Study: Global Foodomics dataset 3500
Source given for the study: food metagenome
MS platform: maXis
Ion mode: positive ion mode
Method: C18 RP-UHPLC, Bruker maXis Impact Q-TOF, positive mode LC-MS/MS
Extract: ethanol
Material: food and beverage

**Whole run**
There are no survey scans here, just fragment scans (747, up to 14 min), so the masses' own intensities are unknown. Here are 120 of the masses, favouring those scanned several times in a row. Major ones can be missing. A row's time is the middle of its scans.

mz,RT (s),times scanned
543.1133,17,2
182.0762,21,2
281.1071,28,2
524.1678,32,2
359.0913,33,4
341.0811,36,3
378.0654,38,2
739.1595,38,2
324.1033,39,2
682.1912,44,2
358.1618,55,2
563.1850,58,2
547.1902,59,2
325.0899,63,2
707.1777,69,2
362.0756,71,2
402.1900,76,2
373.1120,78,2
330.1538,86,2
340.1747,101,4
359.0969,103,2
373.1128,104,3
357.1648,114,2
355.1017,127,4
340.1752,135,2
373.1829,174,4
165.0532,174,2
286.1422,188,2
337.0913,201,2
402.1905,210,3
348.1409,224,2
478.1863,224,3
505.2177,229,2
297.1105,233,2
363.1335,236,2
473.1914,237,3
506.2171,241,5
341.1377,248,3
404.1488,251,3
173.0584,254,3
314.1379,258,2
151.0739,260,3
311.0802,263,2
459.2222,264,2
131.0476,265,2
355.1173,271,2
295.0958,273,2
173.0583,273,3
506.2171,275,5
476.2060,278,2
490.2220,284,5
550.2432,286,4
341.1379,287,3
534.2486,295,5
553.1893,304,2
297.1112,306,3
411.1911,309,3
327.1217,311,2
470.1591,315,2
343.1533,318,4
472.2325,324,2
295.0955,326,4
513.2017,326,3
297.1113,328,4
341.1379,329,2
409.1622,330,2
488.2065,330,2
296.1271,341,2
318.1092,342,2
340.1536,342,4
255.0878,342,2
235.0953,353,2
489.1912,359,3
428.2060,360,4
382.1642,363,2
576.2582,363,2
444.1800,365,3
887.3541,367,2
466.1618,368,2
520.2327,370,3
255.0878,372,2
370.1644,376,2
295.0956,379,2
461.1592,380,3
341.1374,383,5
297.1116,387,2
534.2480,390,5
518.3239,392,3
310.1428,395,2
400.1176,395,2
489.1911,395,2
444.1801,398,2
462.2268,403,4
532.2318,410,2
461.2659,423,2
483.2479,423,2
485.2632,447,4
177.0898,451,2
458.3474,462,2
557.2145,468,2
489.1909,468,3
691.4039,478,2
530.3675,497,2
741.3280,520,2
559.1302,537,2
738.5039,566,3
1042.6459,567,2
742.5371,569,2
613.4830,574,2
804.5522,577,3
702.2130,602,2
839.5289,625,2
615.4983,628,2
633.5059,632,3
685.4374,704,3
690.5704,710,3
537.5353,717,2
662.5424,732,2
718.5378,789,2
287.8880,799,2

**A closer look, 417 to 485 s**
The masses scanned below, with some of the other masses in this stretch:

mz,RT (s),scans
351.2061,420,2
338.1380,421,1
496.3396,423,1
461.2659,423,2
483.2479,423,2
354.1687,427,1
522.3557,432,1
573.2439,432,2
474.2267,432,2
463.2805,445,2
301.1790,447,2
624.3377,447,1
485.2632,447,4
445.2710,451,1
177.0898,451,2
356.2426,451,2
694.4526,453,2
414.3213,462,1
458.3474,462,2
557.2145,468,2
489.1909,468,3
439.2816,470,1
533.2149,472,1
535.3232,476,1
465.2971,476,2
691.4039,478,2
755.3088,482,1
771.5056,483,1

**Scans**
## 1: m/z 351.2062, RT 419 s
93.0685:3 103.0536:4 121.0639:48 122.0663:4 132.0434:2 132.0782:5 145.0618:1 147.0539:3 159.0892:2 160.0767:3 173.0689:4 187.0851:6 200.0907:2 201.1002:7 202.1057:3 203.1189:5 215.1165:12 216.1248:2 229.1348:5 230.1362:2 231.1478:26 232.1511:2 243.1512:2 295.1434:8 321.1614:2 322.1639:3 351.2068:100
Likely formula C22H26N2O2 ([M+H]+, ion C22H27N2O2+). Estimated probability 0.73.
Annotated peaks:
93.0685: C7H9+
103.0536: C8H7+
121.0639: C8H9O+
132.0434: C8H6NO+
132.0782: C9H10N+
147.0539: C8H7N2O+
173.0689: C10H9N2O+
187.0851: C11H11N2O+
201.1002: C12H13N2O+
215.1165: C13H15N2O+
231.1478: C14H19N2O+
295.1434: C18H19N2O2+ loss of C4H8
351.2068: C22H27N2O2+ (precursor)

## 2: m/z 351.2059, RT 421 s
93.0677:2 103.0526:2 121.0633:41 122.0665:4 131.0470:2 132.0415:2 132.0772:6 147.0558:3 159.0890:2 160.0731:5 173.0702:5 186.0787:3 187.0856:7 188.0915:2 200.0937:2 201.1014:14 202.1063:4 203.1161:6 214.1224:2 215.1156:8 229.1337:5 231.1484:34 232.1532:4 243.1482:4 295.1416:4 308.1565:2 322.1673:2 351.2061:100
Likely formula C22H26N2O2 ([M+H]+, ion C22H27N2O2+). Estimated probability 0.73.
Annotated peaks:
93.0677: C7H9+
103.0526: C8H7+
121.0633: C8H9O+
132.0415: C8H6NO+
159.0890: C10H11N2+
160.0731: C10H10NO+
173.0702: C10H9N2O+
187.0856: C11H11N2O+
201.1014: C12H13N2O+
203.1161: C12H15N2O+
214.1224: C14H16NO+
215.1156: C13H15N2O+
229.1337: C14H17N2O+
231.1484: C14H19N2O+
243.1482: C15H19N2O+
295.1416: C18H19N2O2+ loss of C4H8
351.2061: C22H27N2O2+ (precursor)

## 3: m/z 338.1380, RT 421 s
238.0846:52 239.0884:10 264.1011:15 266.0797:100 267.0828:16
Ion formula C20H20NO4+; adduct and structure open. Estimated probability 0.98.
Annotated peaks:
238.0846: C15H12NO2+
264.1011: C17H14NO2+ loss of C3H6O2
266.0797: C16H12NO3+ loss of C4H8O

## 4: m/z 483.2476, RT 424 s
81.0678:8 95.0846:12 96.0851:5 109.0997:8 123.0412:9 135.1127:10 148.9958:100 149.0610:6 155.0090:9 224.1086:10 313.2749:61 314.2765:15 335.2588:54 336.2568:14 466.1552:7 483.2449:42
Likely formula C23H41O7P ([M+Na]+, ion C23H41NaO7P+).

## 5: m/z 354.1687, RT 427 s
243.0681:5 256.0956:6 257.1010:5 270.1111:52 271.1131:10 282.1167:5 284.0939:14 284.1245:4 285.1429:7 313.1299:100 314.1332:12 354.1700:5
Best ion formula, uncertain: C21H24NO4+. Estimated probability 0.76.
Annotated peaks:
256.0956: C15H14NO3+ loss of C6H10O
270.1111: C16H16NO3+ loss of C5H8O
284.1245: C17H18NO3+ loss of C4H6O
285.1429: C18H21O3+ loss of C3H3NO
354.1700: C21H24NO4+ (precursor)

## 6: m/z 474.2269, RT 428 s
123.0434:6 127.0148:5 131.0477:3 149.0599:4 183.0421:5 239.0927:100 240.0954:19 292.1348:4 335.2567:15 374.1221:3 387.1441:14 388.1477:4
Tentative formulas, best first: C26H36NO5S+, score 0.10.

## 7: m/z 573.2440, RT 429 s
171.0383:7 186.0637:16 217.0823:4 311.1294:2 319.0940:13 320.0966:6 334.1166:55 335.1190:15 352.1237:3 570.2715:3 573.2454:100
Best ion formula, uncertain: C32H38NaO8+. Estimated probability 0.57.
Annotated peaks:
171.0383: C9H8NaO2+
573.2454: C32H38NaO8+ (precursor)

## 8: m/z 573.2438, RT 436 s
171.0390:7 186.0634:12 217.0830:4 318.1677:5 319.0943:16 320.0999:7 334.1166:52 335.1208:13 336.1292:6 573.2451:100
Best ion formula, uncertain: C32H38NaO8+. Estimated probability 0.57.
Annotated peaks:
171.0390: C9H8NaO2+
573.2451: C32H38NaO8+ (precursor)

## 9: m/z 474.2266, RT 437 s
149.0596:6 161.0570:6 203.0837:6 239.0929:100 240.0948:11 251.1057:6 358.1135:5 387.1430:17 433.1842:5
Tentative formulas, best first: C29H32NO5+, score 0.28.

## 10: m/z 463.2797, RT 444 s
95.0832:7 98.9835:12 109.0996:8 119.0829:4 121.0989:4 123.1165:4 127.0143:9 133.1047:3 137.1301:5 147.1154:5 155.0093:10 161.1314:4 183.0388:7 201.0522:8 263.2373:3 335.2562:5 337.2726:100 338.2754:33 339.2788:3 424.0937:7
Tentatively CCCCCC=CCC=CCCCCCCCC(=O)OCC(O)COP(=O)(O)OCC or a related isomer (C23H43O7P, [M+H]+). Estimated probability 0.52. Class: Glycerophospholipids.
Annotated peaks:
95.0832: C7H11+
98.9835: H4O4P+
109.0996: C8H13+
119.0829: C9H11+
123.1165: C9H15+
127.0143: C2H8O4P+
137.1301: C10H17+
147.1154: C11H15+
161.1314: C12H17+
183.0388: C5H12O5P+
335.2562: C21H35O3+
337.2726: C21H37O3+
Chance of each structure for C23H43O7P [M+H]+:
CCCCCC=CCC=CCCCCCCCC(=O)OCC(O)COP(=O)(O)OCC 41%
CCCCCC=CCC=CCCCCCCCC(=O)OC(CO)COP(=O)(O)OCC (in silico) 5%
other 54%

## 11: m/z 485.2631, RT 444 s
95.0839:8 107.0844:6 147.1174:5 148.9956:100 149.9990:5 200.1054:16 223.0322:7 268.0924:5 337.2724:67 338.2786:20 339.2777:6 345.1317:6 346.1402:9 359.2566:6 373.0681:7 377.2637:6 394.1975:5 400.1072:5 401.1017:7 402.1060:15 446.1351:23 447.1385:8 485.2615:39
Elutes with scan 10, and the two masses fit one molecule, C23H43O7P, as [M+H]+ there and [M+Na]+ here. Tentatively CCCCCC=CCC=CCCCCCCCC(=O)OCC(O)COP(=O)(O)OCC or a related isomer (C23H43O7P, [M+Na]+). Estimated probability 0.52. Class: Glycerophospholipids.
Annotated peaks:
107.0844: C8H11+
148.9956: C2H7NaO4P+
337.2724: C21H37O3+
485.2615: C23H43NaO7P+ (precursor)
Chance of each structure for C23H43O7P [M+Na]+:
CCCCCC=CCC=CCCCCCCCC(=O)OCC(O)COP(=O)(O)OCC 35%
CCCCCC=CCC=CCCCCCCCC(=O)OCC(O)COP(=O)(OC)OC (in silico) 7%
other 58%

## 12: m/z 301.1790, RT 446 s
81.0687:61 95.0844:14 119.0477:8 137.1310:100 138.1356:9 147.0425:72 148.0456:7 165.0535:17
Likely formula C19H24O3 ([M+H]+, ion C19H25O3+). Estimated probability 0.98. Class: Cinnamic acids and derivatives.
Annotated peaks:
81.0687: C6H9+
95.0844: C7H11+
119.0477: C8H7O+
137.1310: C10H17+
147.0425: C9H7O2+
165.0535: C9H9O3+
Chance of each structure for C19H24O3 [M+H]+:
CC1(C)C2CCC1(C)C(OC(=O)C=Cc1ccc(O)cc1)C2 35%
CC12CCC(C(OC(=O)C=Cc3ccc(O)cc3)C1)C2(C)C 17%
CC12CCC(C1)C(C)(C)C2OC(=O)C=Cc1ccc(O)cc1 6%
other 42%

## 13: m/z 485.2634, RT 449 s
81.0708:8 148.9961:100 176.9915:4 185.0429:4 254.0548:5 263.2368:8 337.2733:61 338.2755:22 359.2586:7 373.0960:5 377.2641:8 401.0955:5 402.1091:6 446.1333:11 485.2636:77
Appears at about the same time as scan 10, and together they fit one molecule, C23H43O7P, as [M+H]+ there and [M+Na]+ here. Tentatively CCCCCC=CCC=CCCCCCCCC(=O)OCC(O)COP(=O)(O)OCC or a related isomer (C23H43O7P, [M+Na]+). Estimated probability 0.52. Class: Glycerophospholipids.
Annotated peaks:
81.0708: C6H9+
148.9961: C2H7NaO4P+
263.2368: C18H31O+
337.2733: C21H37O3+
485.2636: C23H43NaO7P+ (precursor)
Chance of each structure for C23H43O7P [M+Na]+:
CCCCCC=CCC=CCCCCCCCC(=O)OCC(O)COP(=O)(O)OCC 35%
CCCCCC=CCC=CCCCCCCCC(=O)OCC(O)COP(=O)(OC)OC (in silico) 7%
other 58%

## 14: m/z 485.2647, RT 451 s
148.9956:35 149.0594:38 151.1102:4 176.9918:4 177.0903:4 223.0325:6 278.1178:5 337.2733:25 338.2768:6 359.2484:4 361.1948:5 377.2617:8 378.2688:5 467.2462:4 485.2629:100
Appears at about the same time as scan 10, and the two masses fit one molecule, C23H43O7P, as [M+H]+ there and [M+Na]+ here. Tentatively CCCCCC=CCC=CCCCCCCCC(=O)OCC(O)COP(=O)(O)OCC or a related isomer (C23H43O7P, [M+Na]+). Estimated probability 0.52. Class: Glycerophospholipids.
Annotated peaks:
148.9956: C2H7NaO4P+
149.0594: C9H9O2+
151.1102: C10H15O+
177.0903: C11H13O2+
337.2733: C21H37O3+
359.2484: C21H36NaO3+
467.2462: C23H41NaO6P+ loss of H2O
485.2629: C23H43NaO7P+ (precursor)

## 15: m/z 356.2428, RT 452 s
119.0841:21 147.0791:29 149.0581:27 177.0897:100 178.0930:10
[M+NH4]+, C19H30O5, C(CCC)OCCOCCOCc1cc2c(cc1CCC)OCO2, Piperonyl butoxide [level 2].
Annotated peaks:
119.0841: C9H11+
147.0791: C10H11O+
149.0581: C9H9O2+
177.0897: C11H13O2+ (piece *Cc1cc2c(cc1CCC)OCO2)

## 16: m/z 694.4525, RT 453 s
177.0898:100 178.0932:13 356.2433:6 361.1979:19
Elutes with scan 15, and together they fit one molecule, C19H30O5, as [M+NH4]+ there and [2M+NH4]+ here. [2M+NH4]+ of C19H30O5, probably Piperonyl butoxide, CCCCOCCOCCOCc1cc2c(cc1CCC)OCO2. Estimated probability 0.84. Class: Benzodioxoles. Another ion of the same compound would help confirm this.
Annotated peaks:
177.0898: C11H13O2+ (piece *Cc1cc2c(cc1CCC)OCO2)
356.2433: C19H34NO5+
361.1979: C21H29O5+

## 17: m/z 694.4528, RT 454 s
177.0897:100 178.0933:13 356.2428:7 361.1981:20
Elutes with scan 15, and together they fit one molecule, C19H30O5, as [M+NH4]+ there and [2M+NH4]+ here. [2M+NH4]+ of C19H30O5, probably Piperonyl butoxide, CCCCOCCOCCOCc1cc2c(cc1CCC)OCO2. Another ion of the same compound would help confirm this. Estimated probability 0.80.
Annotated peaks:
177.0897: C11H13O2+ (piece *Cc1cc2c(cc1CCC)OCO2)
356.2428: C19H34NO5+
361.1981: C21H29O5+

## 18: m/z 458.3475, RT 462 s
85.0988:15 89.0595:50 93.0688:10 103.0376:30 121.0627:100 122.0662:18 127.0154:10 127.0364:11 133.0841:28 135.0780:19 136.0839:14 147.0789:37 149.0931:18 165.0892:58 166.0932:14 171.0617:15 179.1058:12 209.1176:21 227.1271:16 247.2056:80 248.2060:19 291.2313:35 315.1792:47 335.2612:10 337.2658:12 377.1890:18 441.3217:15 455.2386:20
Ion formula C25H48NO6+; adduct and structure open. This scan alone may not settle the call. Estimated probability 0.92.
Annotated peaks:
85.0988: C6H13+
93.0688: C7H9+
103.0376: C4H7O3+
121.0627: C8H9O+
127.0364: C6H7O3+
135.0780: C9H11O+
147.0789: C10H11O+
149.0931: C10H13O+
165.0892: C10H13O2+
171.0617: C8H11O4+
179.1058: C11H15O2+
227.1271: C12H19O4+
247.2056: C17H27O+
315.1792: C16H27O6+

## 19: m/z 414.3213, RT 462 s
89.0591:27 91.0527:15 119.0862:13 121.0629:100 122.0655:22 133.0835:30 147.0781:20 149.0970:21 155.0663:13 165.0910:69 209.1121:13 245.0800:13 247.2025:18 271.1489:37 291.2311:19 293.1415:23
Likely formula C23H40O5 ([M+NH4]+, ion C23H44NO5+). Estimated probability 0.94.
Annotated peaks:
91.0527: C7H7+
121.0629: C8H9O+
147.0781: C10H11O+
165.0910: C10H13O2+
271.1489: C14H23O5+

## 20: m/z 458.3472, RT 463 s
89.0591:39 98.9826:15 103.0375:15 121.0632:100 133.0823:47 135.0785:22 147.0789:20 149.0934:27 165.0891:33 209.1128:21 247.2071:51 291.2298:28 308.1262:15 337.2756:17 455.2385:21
Best ion formula, uncertain: C25H48NO6+. Estimated probability 0.57.
Annotated peaks:
103.0375: C4H7O3+
121.0632: C8H9O+
135.0785: C9H11O+
147.0789: C10H11O+
149.0934: C10H13O+
165.0891: C10H13O2+
209.1128: C12H17O3+
Chance of each structure for C25H44O6 [M+NH4]+:
CCCCCCCCCc1ccc(OCCOCCOCCOCCOCCO)cc1 39%
other 61%

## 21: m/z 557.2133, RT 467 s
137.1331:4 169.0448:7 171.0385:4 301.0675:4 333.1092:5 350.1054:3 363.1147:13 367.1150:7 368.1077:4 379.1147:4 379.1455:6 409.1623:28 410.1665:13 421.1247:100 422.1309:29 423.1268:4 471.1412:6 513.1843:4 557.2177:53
Tentative formulas, best first: C31H34NaO8+, score 0.13.

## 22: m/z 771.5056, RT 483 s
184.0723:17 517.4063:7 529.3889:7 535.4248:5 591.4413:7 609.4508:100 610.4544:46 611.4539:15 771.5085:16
Best ion formula, uncertain: C40H77NaO10P+. Another ion of the same compound would help confirm this.

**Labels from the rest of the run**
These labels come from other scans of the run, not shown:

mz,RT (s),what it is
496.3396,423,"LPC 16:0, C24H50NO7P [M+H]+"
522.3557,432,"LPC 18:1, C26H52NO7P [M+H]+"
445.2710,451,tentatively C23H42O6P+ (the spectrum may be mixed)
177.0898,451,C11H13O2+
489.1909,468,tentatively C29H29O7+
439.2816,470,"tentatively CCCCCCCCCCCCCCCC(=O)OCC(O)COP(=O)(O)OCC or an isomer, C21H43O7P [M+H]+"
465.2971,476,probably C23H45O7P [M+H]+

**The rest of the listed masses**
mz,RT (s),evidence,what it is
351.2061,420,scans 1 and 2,probably C22H26N2O2 [M+H]+
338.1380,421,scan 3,C20H20NO4+
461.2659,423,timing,probably [M+H]+ of the molecule that gives 483.2479 (C23H41O7P)
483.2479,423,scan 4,probably C23H41O7P [M+Na]+
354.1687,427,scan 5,tentatively C21H24NO4+
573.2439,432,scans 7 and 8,tentatively C32H38NaO8+
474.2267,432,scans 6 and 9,unlabelled
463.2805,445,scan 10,"tentatively CCCCCC=CCC=CCCCCCCCC(=O)OCC(O)COP(=O)(O)OCC or an isomer, C23H43O7P [M+H]+"
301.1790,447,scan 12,probably C19H24O3 [M+H]+
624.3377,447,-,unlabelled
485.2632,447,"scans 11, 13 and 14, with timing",probably [M+Na]+ of the molecule that gives 463.2805 (tentatively CCCCCC=CCC=CCCCCCCCC(=O)OCC(O)COP(=O)(O)OCC or an isomer)
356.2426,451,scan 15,"putatively Piperonyl butoxide, C19H30O5 [M+NH4]+"
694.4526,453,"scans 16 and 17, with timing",probably [2M+NH4]+ of the molecule that gives 356.2426 (putatively Piperonyl butoxide)
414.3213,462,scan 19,probably C23H40O5 [M+NH4]+
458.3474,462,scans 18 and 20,probably C25H48NO6+
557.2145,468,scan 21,unlabelled
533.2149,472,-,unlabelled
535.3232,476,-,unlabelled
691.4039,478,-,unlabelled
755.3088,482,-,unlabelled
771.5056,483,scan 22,tentatively C40H77NaO10P+

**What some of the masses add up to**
- At 423 s, 2 masses probably come from one molecule, C23H41O7P: 483.2479 [M+Na]+ and 461.2659 [M+H]+.
- At 445 s, 2 masses probably come from one molecule, tentatively CCCCCC=CCC=CCCCCCCCC(=O)OCC(O)COP(=O)(O)OCC or an isomer (C23H43O7P): 463.2805 [M+H]+ and 485.2632 [M+Na]+.
- At 451 s, 2 masses probably come from one molecule, putatively Piperonyl butoxide (C19H30O5): 356.2426 [M+NH4]+ and 694.4526 [2M+NH4]+.